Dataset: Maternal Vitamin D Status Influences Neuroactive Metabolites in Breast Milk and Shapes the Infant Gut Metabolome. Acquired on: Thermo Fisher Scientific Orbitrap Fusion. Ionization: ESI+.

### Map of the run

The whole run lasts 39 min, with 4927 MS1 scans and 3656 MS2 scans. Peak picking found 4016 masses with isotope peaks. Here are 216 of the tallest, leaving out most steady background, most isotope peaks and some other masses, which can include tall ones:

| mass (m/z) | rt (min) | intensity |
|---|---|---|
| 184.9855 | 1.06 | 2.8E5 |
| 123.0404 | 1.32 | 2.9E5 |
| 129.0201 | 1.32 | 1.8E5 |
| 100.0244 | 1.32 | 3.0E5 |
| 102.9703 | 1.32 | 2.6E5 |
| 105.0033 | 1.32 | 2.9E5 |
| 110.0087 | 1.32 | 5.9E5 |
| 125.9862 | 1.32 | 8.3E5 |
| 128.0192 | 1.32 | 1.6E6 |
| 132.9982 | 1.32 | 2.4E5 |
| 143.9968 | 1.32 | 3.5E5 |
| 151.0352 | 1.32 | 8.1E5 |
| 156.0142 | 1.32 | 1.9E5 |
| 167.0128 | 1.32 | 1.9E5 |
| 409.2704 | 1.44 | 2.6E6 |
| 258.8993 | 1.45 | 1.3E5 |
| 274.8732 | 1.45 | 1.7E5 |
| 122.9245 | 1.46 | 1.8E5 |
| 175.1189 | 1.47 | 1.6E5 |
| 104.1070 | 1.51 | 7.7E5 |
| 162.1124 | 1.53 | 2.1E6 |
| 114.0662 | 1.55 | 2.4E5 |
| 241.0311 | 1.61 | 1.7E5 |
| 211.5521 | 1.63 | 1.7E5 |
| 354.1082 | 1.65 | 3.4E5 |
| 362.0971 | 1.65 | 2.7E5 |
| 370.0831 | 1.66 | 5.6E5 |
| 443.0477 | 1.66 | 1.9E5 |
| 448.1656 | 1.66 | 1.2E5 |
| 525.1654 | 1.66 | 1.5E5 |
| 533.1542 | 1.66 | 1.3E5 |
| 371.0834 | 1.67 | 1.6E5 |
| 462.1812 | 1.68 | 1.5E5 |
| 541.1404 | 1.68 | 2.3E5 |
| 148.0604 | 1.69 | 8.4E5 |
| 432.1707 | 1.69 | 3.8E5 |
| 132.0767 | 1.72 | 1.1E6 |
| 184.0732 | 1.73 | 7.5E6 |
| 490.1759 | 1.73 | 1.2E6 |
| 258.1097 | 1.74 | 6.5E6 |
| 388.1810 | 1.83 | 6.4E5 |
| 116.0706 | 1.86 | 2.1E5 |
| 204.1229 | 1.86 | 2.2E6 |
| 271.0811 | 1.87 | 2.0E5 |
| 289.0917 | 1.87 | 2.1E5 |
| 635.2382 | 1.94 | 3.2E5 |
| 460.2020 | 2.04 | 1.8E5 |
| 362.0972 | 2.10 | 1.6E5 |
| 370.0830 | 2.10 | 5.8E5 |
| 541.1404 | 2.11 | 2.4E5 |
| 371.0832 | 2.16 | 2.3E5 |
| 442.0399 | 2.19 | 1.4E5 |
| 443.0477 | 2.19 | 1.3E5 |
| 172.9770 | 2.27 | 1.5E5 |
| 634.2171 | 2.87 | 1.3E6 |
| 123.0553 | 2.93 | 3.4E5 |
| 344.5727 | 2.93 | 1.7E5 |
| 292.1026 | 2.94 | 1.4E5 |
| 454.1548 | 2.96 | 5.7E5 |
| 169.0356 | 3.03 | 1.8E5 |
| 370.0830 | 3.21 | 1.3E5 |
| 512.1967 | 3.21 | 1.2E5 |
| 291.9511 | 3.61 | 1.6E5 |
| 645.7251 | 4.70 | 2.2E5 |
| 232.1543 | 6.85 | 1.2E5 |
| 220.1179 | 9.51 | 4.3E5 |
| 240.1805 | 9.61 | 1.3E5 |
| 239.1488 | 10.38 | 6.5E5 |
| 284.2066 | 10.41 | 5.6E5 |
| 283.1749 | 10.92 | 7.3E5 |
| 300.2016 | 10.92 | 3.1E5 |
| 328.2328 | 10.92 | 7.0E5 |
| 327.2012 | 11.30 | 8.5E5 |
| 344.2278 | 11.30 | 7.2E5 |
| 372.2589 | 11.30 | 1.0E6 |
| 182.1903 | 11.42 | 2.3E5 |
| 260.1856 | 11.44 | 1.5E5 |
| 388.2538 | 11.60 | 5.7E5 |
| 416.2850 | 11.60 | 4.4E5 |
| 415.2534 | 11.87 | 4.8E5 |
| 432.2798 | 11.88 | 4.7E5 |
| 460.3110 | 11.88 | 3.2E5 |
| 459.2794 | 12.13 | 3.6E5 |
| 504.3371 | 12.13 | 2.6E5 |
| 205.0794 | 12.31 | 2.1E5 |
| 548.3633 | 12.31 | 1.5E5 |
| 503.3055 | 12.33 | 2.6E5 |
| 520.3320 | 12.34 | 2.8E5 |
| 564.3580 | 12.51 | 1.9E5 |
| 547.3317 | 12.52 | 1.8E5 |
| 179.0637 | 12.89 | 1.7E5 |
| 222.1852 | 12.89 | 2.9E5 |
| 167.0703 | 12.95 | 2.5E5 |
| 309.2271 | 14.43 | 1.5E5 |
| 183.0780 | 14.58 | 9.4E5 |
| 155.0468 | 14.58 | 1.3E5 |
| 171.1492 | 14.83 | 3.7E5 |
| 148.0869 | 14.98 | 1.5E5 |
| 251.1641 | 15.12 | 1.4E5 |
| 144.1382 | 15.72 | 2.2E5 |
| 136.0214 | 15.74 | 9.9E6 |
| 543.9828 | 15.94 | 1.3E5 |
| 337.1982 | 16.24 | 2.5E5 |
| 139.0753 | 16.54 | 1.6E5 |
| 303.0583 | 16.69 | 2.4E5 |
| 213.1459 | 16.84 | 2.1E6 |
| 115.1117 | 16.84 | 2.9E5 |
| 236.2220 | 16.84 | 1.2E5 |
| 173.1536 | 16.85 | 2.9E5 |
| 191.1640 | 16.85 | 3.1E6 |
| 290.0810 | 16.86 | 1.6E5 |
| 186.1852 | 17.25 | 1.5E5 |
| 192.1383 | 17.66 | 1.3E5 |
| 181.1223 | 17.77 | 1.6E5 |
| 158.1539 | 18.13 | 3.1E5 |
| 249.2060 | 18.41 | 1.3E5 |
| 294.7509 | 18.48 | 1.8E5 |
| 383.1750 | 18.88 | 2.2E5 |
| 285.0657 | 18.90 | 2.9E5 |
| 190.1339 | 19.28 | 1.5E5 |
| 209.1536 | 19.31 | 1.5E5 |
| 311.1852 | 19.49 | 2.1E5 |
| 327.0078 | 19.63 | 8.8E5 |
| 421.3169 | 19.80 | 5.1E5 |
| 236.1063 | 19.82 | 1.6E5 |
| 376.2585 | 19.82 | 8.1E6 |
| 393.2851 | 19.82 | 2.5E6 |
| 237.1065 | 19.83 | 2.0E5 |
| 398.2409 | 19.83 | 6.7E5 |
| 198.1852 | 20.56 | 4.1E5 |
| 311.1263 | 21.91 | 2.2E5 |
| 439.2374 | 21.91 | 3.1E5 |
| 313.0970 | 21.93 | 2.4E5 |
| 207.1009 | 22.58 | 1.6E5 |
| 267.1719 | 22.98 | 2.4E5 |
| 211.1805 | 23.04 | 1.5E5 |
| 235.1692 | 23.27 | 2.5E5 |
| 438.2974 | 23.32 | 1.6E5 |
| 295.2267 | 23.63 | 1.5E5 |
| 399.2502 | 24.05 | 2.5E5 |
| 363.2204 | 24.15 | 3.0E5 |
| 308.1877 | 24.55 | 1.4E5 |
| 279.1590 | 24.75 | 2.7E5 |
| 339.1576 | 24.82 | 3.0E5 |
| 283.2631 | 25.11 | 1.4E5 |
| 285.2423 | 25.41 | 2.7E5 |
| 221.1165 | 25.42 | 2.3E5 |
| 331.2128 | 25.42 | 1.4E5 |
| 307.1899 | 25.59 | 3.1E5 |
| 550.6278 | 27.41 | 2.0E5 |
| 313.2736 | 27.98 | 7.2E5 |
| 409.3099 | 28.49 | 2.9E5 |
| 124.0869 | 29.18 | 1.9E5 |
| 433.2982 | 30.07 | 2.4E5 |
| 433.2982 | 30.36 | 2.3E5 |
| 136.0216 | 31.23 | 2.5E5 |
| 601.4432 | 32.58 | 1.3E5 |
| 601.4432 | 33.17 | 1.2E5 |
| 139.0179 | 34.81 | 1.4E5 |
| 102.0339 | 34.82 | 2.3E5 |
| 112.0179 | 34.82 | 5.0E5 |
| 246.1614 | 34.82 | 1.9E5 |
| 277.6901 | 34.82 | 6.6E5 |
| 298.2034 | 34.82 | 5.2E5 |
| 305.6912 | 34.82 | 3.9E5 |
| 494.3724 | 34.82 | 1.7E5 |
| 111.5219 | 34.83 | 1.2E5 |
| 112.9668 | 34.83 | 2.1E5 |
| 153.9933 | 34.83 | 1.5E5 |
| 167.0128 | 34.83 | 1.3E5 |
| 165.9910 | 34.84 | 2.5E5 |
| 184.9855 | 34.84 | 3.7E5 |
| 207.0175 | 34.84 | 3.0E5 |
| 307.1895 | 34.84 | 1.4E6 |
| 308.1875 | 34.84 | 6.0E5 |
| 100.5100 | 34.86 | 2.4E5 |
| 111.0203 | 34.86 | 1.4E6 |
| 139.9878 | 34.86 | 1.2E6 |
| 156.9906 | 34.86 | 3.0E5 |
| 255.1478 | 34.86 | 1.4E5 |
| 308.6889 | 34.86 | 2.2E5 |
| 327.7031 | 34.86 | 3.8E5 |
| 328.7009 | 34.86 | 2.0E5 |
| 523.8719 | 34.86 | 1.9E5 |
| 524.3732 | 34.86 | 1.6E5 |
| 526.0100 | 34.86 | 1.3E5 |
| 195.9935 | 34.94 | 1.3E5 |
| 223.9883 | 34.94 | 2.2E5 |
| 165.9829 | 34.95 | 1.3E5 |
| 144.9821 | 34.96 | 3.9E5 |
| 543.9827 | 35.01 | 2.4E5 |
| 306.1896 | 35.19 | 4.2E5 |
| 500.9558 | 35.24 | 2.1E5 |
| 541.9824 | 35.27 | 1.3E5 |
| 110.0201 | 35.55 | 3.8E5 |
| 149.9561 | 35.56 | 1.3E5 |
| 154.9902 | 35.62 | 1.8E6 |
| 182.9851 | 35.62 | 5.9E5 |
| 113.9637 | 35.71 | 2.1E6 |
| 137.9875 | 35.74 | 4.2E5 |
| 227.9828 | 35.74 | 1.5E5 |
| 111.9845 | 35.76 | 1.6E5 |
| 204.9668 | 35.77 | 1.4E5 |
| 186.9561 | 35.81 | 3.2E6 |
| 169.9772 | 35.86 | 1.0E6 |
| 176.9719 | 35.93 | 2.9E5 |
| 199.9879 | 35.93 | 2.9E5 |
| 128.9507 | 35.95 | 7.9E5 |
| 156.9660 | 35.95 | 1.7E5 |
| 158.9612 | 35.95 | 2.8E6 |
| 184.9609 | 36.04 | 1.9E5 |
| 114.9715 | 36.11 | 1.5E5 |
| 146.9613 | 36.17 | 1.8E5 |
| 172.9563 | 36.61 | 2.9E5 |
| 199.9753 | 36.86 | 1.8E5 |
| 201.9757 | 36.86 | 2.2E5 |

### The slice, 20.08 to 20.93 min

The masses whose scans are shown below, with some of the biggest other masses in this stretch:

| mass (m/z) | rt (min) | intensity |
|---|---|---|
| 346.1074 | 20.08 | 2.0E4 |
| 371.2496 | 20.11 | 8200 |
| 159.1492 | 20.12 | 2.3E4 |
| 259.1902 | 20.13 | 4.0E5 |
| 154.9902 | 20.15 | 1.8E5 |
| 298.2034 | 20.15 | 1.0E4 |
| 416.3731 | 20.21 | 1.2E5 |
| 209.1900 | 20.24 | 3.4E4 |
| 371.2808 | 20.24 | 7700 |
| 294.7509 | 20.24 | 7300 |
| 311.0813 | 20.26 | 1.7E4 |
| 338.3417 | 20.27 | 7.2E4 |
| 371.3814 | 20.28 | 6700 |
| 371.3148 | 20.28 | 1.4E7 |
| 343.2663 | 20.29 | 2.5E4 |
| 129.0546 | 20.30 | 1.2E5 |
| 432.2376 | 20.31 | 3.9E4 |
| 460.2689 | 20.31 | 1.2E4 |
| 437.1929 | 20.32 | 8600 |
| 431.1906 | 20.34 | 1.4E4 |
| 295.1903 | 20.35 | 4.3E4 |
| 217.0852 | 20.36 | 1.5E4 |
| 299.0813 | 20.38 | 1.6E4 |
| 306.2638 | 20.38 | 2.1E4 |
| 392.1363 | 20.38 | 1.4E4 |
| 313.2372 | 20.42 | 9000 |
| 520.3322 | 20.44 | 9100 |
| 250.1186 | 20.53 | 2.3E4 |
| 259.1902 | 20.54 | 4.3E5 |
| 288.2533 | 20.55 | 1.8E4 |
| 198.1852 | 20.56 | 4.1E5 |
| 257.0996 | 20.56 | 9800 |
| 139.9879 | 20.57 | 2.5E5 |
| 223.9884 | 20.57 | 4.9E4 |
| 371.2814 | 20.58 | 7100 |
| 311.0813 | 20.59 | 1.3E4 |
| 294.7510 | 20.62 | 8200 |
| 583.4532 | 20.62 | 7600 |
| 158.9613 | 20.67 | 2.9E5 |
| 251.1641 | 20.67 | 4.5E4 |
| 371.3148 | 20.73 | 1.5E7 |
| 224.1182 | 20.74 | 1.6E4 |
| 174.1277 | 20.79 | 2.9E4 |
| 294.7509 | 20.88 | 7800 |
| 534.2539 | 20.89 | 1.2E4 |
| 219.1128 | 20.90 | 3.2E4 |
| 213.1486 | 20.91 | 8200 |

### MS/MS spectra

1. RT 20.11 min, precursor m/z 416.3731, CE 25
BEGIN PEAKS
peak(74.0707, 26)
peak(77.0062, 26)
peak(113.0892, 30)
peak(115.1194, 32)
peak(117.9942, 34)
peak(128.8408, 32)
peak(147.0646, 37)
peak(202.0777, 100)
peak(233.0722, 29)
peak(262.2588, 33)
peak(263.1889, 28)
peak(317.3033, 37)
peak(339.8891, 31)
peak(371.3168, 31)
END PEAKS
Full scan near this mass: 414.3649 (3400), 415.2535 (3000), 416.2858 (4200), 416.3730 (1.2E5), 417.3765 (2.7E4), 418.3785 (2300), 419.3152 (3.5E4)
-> Best ion formula, uncertain: C24H50NO4+. Some main peaks are unassigned, so the spectrum may be mixed.

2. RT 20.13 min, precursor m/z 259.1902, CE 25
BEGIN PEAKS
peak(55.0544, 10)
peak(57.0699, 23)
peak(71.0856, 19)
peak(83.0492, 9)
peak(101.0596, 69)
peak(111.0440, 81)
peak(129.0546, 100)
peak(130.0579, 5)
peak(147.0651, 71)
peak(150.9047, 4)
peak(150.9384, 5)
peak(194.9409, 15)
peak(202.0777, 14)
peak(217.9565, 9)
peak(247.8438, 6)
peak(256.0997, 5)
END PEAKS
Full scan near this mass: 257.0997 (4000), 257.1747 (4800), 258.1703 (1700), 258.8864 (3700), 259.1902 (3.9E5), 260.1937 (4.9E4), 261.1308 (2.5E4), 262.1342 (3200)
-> Likely Mono(2-ethylhexyl) adipate, CCCCC(CC)COC(=O)CCCCC(=O)O or a close isomer (C14H26O4, [M+H]+). Likely class: Fatty Acyls.
Peaks: m/z 55.0544 C4H7+; m/z 57.0699 C4H9+; m/z 71.0856 C5H11+; m/z 83.0492 C5H7O+; m/z 101.0596 C5H9O2+; m/z 111.0440 C6H7O2+; m/z 129.0546 C6H9O3+; m/z 147.0651 C6H11O4+
Structure candidates for C14H26O4 [M+H]+, most likely first: 0.20 Mono(2-ethylhexyl) adipate, CCCCC(CC)COC(=O)CCCCC(=O)O; 0.04 Diisobutyl adipate, CC(C)COC(=O)CCCCC(=O)OCC(C)C; 0.76 other

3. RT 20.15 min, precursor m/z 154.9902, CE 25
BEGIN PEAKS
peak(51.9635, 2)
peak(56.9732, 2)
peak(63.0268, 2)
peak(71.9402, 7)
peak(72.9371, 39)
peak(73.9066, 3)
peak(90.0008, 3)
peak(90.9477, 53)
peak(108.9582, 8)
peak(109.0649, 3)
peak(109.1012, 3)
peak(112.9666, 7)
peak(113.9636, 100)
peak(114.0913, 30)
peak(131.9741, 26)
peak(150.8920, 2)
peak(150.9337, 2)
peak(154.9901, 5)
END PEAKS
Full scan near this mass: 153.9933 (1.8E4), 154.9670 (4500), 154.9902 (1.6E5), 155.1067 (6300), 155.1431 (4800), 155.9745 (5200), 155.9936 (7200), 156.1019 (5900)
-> Likely inorganic or metal-containing ion.

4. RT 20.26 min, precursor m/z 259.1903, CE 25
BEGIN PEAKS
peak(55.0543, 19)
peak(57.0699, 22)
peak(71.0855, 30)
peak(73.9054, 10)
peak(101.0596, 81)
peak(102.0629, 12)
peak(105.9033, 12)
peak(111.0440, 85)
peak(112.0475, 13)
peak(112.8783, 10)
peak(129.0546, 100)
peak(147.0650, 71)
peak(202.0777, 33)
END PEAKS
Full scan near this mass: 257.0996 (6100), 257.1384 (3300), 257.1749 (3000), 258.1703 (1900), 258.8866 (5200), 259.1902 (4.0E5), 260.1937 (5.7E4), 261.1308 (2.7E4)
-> Likely Mono(2-ethylhexyl) adipate, CCCCC(CC)COC(=O)CCCCC(=O)O or a close isomer (C14H26O4, [M+H]+). Likely class: Fatty Acyls.
Peaks: m/z 55.0543 C4H7+; m/z 57.0699 C4H9+; m/z 71.0855 C5H11+; m/z 101.0596 C5H9O2+; m/z 111.0440 C6H7O2+; m/z 129.0546 C6H9O3+; m/z 147.0650 C6H11O4+
Structure candidates for C14H26O4 [M+H]+, most likely first: 0.20 Mono(2-ethylhexyl) adipate, CCCCC(CC)COC(=O)CCCCC(=O)O; 0.04 Diisobutyl adipate, CC(C)COC(=O)CCCCC(=O)OCC(C)C; 0.76 other

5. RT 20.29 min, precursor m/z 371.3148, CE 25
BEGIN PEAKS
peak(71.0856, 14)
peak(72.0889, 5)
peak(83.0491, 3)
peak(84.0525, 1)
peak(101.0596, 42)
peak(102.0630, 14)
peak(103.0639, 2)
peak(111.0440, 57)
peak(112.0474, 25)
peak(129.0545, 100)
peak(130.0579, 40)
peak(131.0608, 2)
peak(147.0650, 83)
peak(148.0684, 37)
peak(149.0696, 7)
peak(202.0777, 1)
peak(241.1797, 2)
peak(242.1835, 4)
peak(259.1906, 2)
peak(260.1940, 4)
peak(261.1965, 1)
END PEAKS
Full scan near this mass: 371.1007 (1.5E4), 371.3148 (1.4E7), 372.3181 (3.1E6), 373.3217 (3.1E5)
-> [M+H]+ of C22H42O4; best candidate, uncertain: Di(2-ethylhexyl) adipate, CCCCC(CC)COC(=O)CCCCC(=O)OCC(CC)CCCC. Likely class: Fatty Acyls.
Peaks: m/z 71.0856 C5H11+; m/z 101.0596 C5H9O2+; m/z 111.0440 C6H7O2+; m/z 129.0545 C6H9O3+; m/z 147.0650 C6H11O4+
Structure candidates for C22H42O4 [M+H]+, most likely first: 0.69 Di(2-ethylhexyl) adipate, CCCCC(CC)COC(=O)CCCCC(=O)OCC(CC)CCCC; 0.31 other

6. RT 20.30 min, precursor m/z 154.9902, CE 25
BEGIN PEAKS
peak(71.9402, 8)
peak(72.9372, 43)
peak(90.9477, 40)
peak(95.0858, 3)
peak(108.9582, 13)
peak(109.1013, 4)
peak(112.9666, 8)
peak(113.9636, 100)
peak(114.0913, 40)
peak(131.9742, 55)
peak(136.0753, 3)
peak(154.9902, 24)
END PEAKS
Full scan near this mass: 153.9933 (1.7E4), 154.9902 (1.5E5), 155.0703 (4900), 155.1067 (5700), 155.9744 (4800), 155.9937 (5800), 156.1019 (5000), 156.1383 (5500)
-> Likely inorganic or metal-containing ion.

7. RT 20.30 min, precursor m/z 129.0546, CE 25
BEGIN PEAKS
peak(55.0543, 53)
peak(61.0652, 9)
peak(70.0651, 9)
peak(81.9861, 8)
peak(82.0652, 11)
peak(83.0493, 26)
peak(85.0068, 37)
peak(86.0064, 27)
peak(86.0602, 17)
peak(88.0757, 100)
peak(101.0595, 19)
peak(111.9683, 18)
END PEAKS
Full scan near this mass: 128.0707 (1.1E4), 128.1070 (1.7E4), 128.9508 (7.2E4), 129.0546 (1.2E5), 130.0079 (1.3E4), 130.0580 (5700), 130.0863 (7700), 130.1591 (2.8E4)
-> Composition C6H9O3+; not identified further. May be an in-source fragment. Some main peaks are unassigned, so the spectrum may be mixed.

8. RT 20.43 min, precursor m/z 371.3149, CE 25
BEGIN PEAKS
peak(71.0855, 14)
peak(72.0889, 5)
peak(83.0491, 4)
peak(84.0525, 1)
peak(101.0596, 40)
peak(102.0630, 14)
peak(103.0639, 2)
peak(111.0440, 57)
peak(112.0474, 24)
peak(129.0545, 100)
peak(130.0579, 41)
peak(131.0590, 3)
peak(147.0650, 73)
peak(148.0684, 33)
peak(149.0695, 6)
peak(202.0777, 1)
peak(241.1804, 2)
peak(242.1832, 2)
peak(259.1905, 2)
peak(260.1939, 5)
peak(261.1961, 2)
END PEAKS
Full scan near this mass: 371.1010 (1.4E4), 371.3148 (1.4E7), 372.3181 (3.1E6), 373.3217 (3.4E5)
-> [M+H]+ of C22H42O4; best candidate, uncertain: Di(2-ethylhexyl) adipate, CCCCC(CC)COC(=O)CCCCC(=O)OCC(CC)CCCC.
Peaks: m/z 71.0855 C5H11+; m/z 101.0596 C5H9O2+; m/z 111.0440 C6H7O2+; m/z 129.0545 C6H9O3+; m/z 147.0650 C6H11O4+
Structure candidates for C22H42O4 [M+H]+, most likely first: 0.69 Di(2-ethylhexyl) adipate, CCCCC(CC)COC(=O)CCCCC(=O)OCC(CC)CCCC; 0.31 other

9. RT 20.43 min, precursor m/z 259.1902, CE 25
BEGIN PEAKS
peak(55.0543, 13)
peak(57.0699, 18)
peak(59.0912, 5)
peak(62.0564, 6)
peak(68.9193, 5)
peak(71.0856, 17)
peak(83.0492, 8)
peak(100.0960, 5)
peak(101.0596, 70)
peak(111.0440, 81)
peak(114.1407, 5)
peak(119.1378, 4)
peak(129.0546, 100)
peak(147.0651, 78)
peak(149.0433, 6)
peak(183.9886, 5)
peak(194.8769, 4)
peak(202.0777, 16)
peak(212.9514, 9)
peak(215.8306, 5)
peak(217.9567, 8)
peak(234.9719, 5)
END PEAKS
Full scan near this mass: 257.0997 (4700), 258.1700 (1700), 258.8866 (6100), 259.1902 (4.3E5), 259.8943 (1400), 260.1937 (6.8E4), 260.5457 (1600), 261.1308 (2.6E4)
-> Likely Mono(2-ethylhexyl) adipate, CCCCC(CC)COC(=O)CCCCC(=O)O or a close isomer (C14H26O4, [M+H]+).
Peaks: m/z 55.0543 C4H7+; m/z 57.0699 C4H9+; m/z 71.0856 C5H11+; m/z 83.0492 C5H7O+; m/z 101.0596 C5H9O2+; m/z 111.0440 C6H7O2+; m/z 129.0546 C6H9O3+; m/z 147.0651 C6H11O4+
Structure candidates for C14H26O4 [M+H]+, most likely first: 0.20 Mono(2-ethylhexyl) adipate, CCCCC(CC)COC(=O)CCCCC(=O)O; 0.04 Diisobutyl adipate, CC(C)COC(=O)CCCCC(=O)OCC(C)C; 0.76 other

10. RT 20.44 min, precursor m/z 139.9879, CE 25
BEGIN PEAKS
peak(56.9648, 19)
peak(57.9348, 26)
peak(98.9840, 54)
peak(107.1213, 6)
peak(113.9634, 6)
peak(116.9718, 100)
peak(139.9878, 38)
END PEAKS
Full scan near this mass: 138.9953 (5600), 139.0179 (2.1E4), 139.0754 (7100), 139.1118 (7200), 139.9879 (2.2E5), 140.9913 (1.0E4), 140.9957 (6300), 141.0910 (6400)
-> Likely inorganic or metal-containing ion.

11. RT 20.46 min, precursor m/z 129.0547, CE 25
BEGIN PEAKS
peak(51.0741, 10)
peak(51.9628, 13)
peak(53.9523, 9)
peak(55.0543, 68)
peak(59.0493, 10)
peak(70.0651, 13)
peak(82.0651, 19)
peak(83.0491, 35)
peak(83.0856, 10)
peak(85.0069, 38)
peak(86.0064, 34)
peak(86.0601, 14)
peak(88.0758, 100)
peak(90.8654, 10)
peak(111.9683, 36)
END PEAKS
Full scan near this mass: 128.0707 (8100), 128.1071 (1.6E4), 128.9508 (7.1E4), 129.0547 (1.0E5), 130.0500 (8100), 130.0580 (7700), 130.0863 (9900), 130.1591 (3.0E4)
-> Neutral losses: CH2O2 to 83.0491, C2H2O3 to 55.0543. Fragments with one fitting formula: 83.0491 C5H7O+, 59.0493 C3H7O+, 55.0543 C4H7+. Formula: undetermined. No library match.

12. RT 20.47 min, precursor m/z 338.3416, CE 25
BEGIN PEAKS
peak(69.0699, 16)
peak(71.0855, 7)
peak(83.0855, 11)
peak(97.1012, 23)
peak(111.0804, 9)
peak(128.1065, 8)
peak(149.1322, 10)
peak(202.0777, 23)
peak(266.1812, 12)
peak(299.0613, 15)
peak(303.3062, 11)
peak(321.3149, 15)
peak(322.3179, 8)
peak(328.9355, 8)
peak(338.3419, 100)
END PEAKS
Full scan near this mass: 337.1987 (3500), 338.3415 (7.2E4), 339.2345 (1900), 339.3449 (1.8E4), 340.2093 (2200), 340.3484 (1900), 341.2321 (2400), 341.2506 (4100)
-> A weak lead: FA 22:1 amide, C22H43NO, [M+H]+.
Peaks: m/z 69.0699 C5H9+; m/z 71.0855 C5H11+; m/z 83.0855 C6H11+; m/z 97.1012 C7H13+; m/z 111.0804 C7H11O+; m/z 128.1065 C7H14NO+; m/z 149.1322 C11H17+; m/z 321.3149 C22H41O+ (loss of NH3); m/z 338.3419 C22H44NO+ (precursor)

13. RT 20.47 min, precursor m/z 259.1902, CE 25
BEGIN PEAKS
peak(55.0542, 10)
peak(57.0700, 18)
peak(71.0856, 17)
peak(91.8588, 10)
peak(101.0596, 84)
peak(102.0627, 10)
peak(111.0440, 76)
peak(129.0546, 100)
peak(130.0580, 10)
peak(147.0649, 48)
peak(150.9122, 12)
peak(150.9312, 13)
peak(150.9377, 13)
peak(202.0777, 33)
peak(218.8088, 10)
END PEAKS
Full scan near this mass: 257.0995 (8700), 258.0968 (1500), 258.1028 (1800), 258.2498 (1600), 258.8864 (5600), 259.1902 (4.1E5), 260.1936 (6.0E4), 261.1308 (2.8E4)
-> Likely Mono(2-ethylhexyl) adipate, CCCCC(CC)COC(=O)CCCCC(=O)O or a close isomer (C14H26O4, [M+H]+). Likely class: Fatty Acyls.
Peaks: m/z 55.0542 C4H7+; m/z 57.0700 C4H9+; m/z 71.0856 C5H11+; m/z 101.0596 C5H9O2+; m/z 111.0440 C6H7O2+; m/z 129.0546 C6H9O3+; m/z 147.0649 C6H11O4+
Structure candidates for C14H26O4 [M+H]+, most likely first: 0.20 Mono(2-ethylhexyl) adipate, CCCCC(CC)COC(=O)CCCCC(=O)O; 0.04 Diisobutyl adipate, CC(C)COC(=O)CCCCC(=O)OCC(C)C; 0.76 other

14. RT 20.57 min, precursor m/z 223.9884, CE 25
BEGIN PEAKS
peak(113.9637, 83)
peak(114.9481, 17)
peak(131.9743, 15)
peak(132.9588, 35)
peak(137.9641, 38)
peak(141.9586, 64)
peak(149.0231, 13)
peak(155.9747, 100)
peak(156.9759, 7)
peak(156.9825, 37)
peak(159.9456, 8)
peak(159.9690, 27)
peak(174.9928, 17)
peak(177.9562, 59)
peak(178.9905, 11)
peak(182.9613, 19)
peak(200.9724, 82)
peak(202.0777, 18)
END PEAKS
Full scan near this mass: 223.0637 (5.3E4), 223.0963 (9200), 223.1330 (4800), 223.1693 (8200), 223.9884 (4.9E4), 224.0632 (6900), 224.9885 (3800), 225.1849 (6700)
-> Likely inorganic or metal-containing ion.

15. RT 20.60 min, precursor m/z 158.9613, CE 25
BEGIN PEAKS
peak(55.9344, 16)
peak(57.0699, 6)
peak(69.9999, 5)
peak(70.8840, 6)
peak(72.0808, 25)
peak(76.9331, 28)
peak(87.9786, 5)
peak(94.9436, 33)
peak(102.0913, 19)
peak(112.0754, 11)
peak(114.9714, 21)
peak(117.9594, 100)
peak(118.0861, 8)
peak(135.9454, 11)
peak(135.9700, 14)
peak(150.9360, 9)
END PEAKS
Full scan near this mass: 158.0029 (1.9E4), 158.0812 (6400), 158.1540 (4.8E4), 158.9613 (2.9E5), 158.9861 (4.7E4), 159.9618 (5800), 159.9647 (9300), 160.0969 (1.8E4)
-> Likely salt cluster ion.

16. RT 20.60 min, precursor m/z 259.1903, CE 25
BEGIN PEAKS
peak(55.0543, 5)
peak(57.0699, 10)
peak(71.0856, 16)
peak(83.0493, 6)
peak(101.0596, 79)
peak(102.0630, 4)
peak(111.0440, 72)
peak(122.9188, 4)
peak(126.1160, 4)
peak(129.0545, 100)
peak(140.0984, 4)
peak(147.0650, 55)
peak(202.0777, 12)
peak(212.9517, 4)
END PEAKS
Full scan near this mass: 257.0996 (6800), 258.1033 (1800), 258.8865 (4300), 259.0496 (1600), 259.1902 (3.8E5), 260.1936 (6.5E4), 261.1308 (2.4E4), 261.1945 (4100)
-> Likely Mono(2-ethylhexyl) adipate, CCCCC(CC)COC(=O)CCCCC(=O)O or a close isomer (C14H26O4, [M+H]+). Likely class: Fatty Acyls.
Peaks: m/z 55.0543 C4H7+; m/z 57.0699 C4H9+; m/z 71.0856 C5H11+; m/z 83.0493 C5H7O+; m/z 101.0596 C5H9O2+; m/z 111.0440 C6H7O2+; m/z 129.0545 C6H9O3+; m/z 147.0650 C6H11O4+
Structure candidates for C14H26O4 [M+H]+, most likely first: 0.20 Mono(2-ethylhexyl) adipate, CCCCC(CC)COC(=O)CCCCC(=O)O; 0.04 Diisobutyl adipate, CC(C)COC(=O)CCCCC(=O)OCC(C)C; 0.76 other

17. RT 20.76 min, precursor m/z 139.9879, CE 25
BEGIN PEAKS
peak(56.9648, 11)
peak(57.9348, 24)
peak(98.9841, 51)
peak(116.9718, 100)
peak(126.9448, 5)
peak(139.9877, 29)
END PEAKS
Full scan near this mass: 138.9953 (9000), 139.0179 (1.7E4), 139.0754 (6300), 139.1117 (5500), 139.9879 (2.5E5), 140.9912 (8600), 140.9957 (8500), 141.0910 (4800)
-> Likely inorganic or metal-containing ion.

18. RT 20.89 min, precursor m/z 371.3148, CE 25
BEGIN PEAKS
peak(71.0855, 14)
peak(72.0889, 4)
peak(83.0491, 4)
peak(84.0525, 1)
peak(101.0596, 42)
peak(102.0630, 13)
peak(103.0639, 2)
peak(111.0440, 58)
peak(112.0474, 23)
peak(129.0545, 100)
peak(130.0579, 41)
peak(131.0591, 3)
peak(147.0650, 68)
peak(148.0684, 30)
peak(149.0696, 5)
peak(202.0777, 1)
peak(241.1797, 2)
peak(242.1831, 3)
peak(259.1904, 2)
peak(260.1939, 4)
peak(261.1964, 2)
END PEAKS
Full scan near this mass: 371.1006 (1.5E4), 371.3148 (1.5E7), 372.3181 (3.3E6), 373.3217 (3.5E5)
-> [M+H]+ of C22H42O4; best candidate, uncertain: Di(2-ethylhexyl) adipate, CCCCC(CC)COC(=O)CCCCC(=O)OCC(CC)CCCC. Likely class: Fatty Acyls.
Peaks: m/z 71.0855 C5H11+; m/z 101.0596 C5H9O2+; m/z 111.0440 C6H7O2+; m/z 129.0545 C6H9O3+; m/z 147.0650 C6H11O4+
Structure candidates for C22H42O4 [M+H]+, most likely first: 0.69 Di(2-ethylhexyl) adipate, CCCCC(CC)COC(=O)CCCCC(=O)OCC(CC)CCCC; 0.31 other

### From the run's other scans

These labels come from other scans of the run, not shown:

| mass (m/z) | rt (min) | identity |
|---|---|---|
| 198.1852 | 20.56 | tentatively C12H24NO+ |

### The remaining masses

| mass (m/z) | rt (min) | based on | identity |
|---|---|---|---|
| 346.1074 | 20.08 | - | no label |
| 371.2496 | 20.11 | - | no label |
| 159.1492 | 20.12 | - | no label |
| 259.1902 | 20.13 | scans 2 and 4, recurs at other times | likely Mono(2-ethylhexyl) adipate or an isomer, C14H26O4 [M+H]+, usually a lab contaminant (perhaps background, or a peak's tail) |
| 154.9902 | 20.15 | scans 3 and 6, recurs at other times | probably an inorganic or metal-containing ion (perhaps background, or a peak's tail) |
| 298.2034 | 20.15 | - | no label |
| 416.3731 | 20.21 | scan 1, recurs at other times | tentatively C24H50NO4+ (the spectrum may be mixed) (perhaps background, or a peak's tail) |
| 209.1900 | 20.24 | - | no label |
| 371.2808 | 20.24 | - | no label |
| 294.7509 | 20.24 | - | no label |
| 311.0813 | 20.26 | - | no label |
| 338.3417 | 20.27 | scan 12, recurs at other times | tentatively FA 22:1 amide, C22H43NO [M+H]+, usually a lab contaminant (perhaps background, or a peak's tail) |
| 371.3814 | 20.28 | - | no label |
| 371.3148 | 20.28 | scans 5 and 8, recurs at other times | tentatively Di(2-ethylhexyl) adipate, C22H42O4 [M+H]+, usually a lab contaminant (perhaps background, or a peak's tail) |
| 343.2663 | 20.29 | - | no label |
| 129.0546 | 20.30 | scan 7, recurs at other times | probably C6H9O3+ (the spectrum may be mixed) (perhaps background, or a peak's tail) |
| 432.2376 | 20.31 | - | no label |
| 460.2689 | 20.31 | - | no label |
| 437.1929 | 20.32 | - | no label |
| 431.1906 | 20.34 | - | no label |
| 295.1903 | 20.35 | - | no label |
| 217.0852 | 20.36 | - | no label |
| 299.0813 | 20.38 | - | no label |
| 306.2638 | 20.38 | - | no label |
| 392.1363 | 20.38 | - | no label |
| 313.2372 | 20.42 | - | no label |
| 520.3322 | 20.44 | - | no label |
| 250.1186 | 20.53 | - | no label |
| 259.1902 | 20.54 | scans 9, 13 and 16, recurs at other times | likely Mono(2-ethylhexyl) adipate or an isomer, C14H26O4 [M+H]+, usually a lab contaminant (perhaps background, or a peak's tail) |
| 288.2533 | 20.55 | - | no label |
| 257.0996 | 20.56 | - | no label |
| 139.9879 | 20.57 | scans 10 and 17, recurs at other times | probably an inorganic or metal-containing ion (perhaps background, or a peak's tail) |
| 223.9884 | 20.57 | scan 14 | probably an inorganic or metal-containing ion |
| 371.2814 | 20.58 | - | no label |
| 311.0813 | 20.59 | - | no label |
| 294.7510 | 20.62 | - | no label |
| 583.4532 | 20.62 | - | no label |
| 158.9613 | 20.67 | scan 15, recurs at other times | probably a salt cluster ion (perhaps background, or a peak's tail) |
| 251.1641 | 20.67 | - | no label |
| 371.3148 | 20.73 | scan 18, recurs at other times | tentatively Di(2-ethylhexyl) adipate, C22H42O4 [M+H]+, usually a lab contaminant (perhaps background, or a peak's tail) |
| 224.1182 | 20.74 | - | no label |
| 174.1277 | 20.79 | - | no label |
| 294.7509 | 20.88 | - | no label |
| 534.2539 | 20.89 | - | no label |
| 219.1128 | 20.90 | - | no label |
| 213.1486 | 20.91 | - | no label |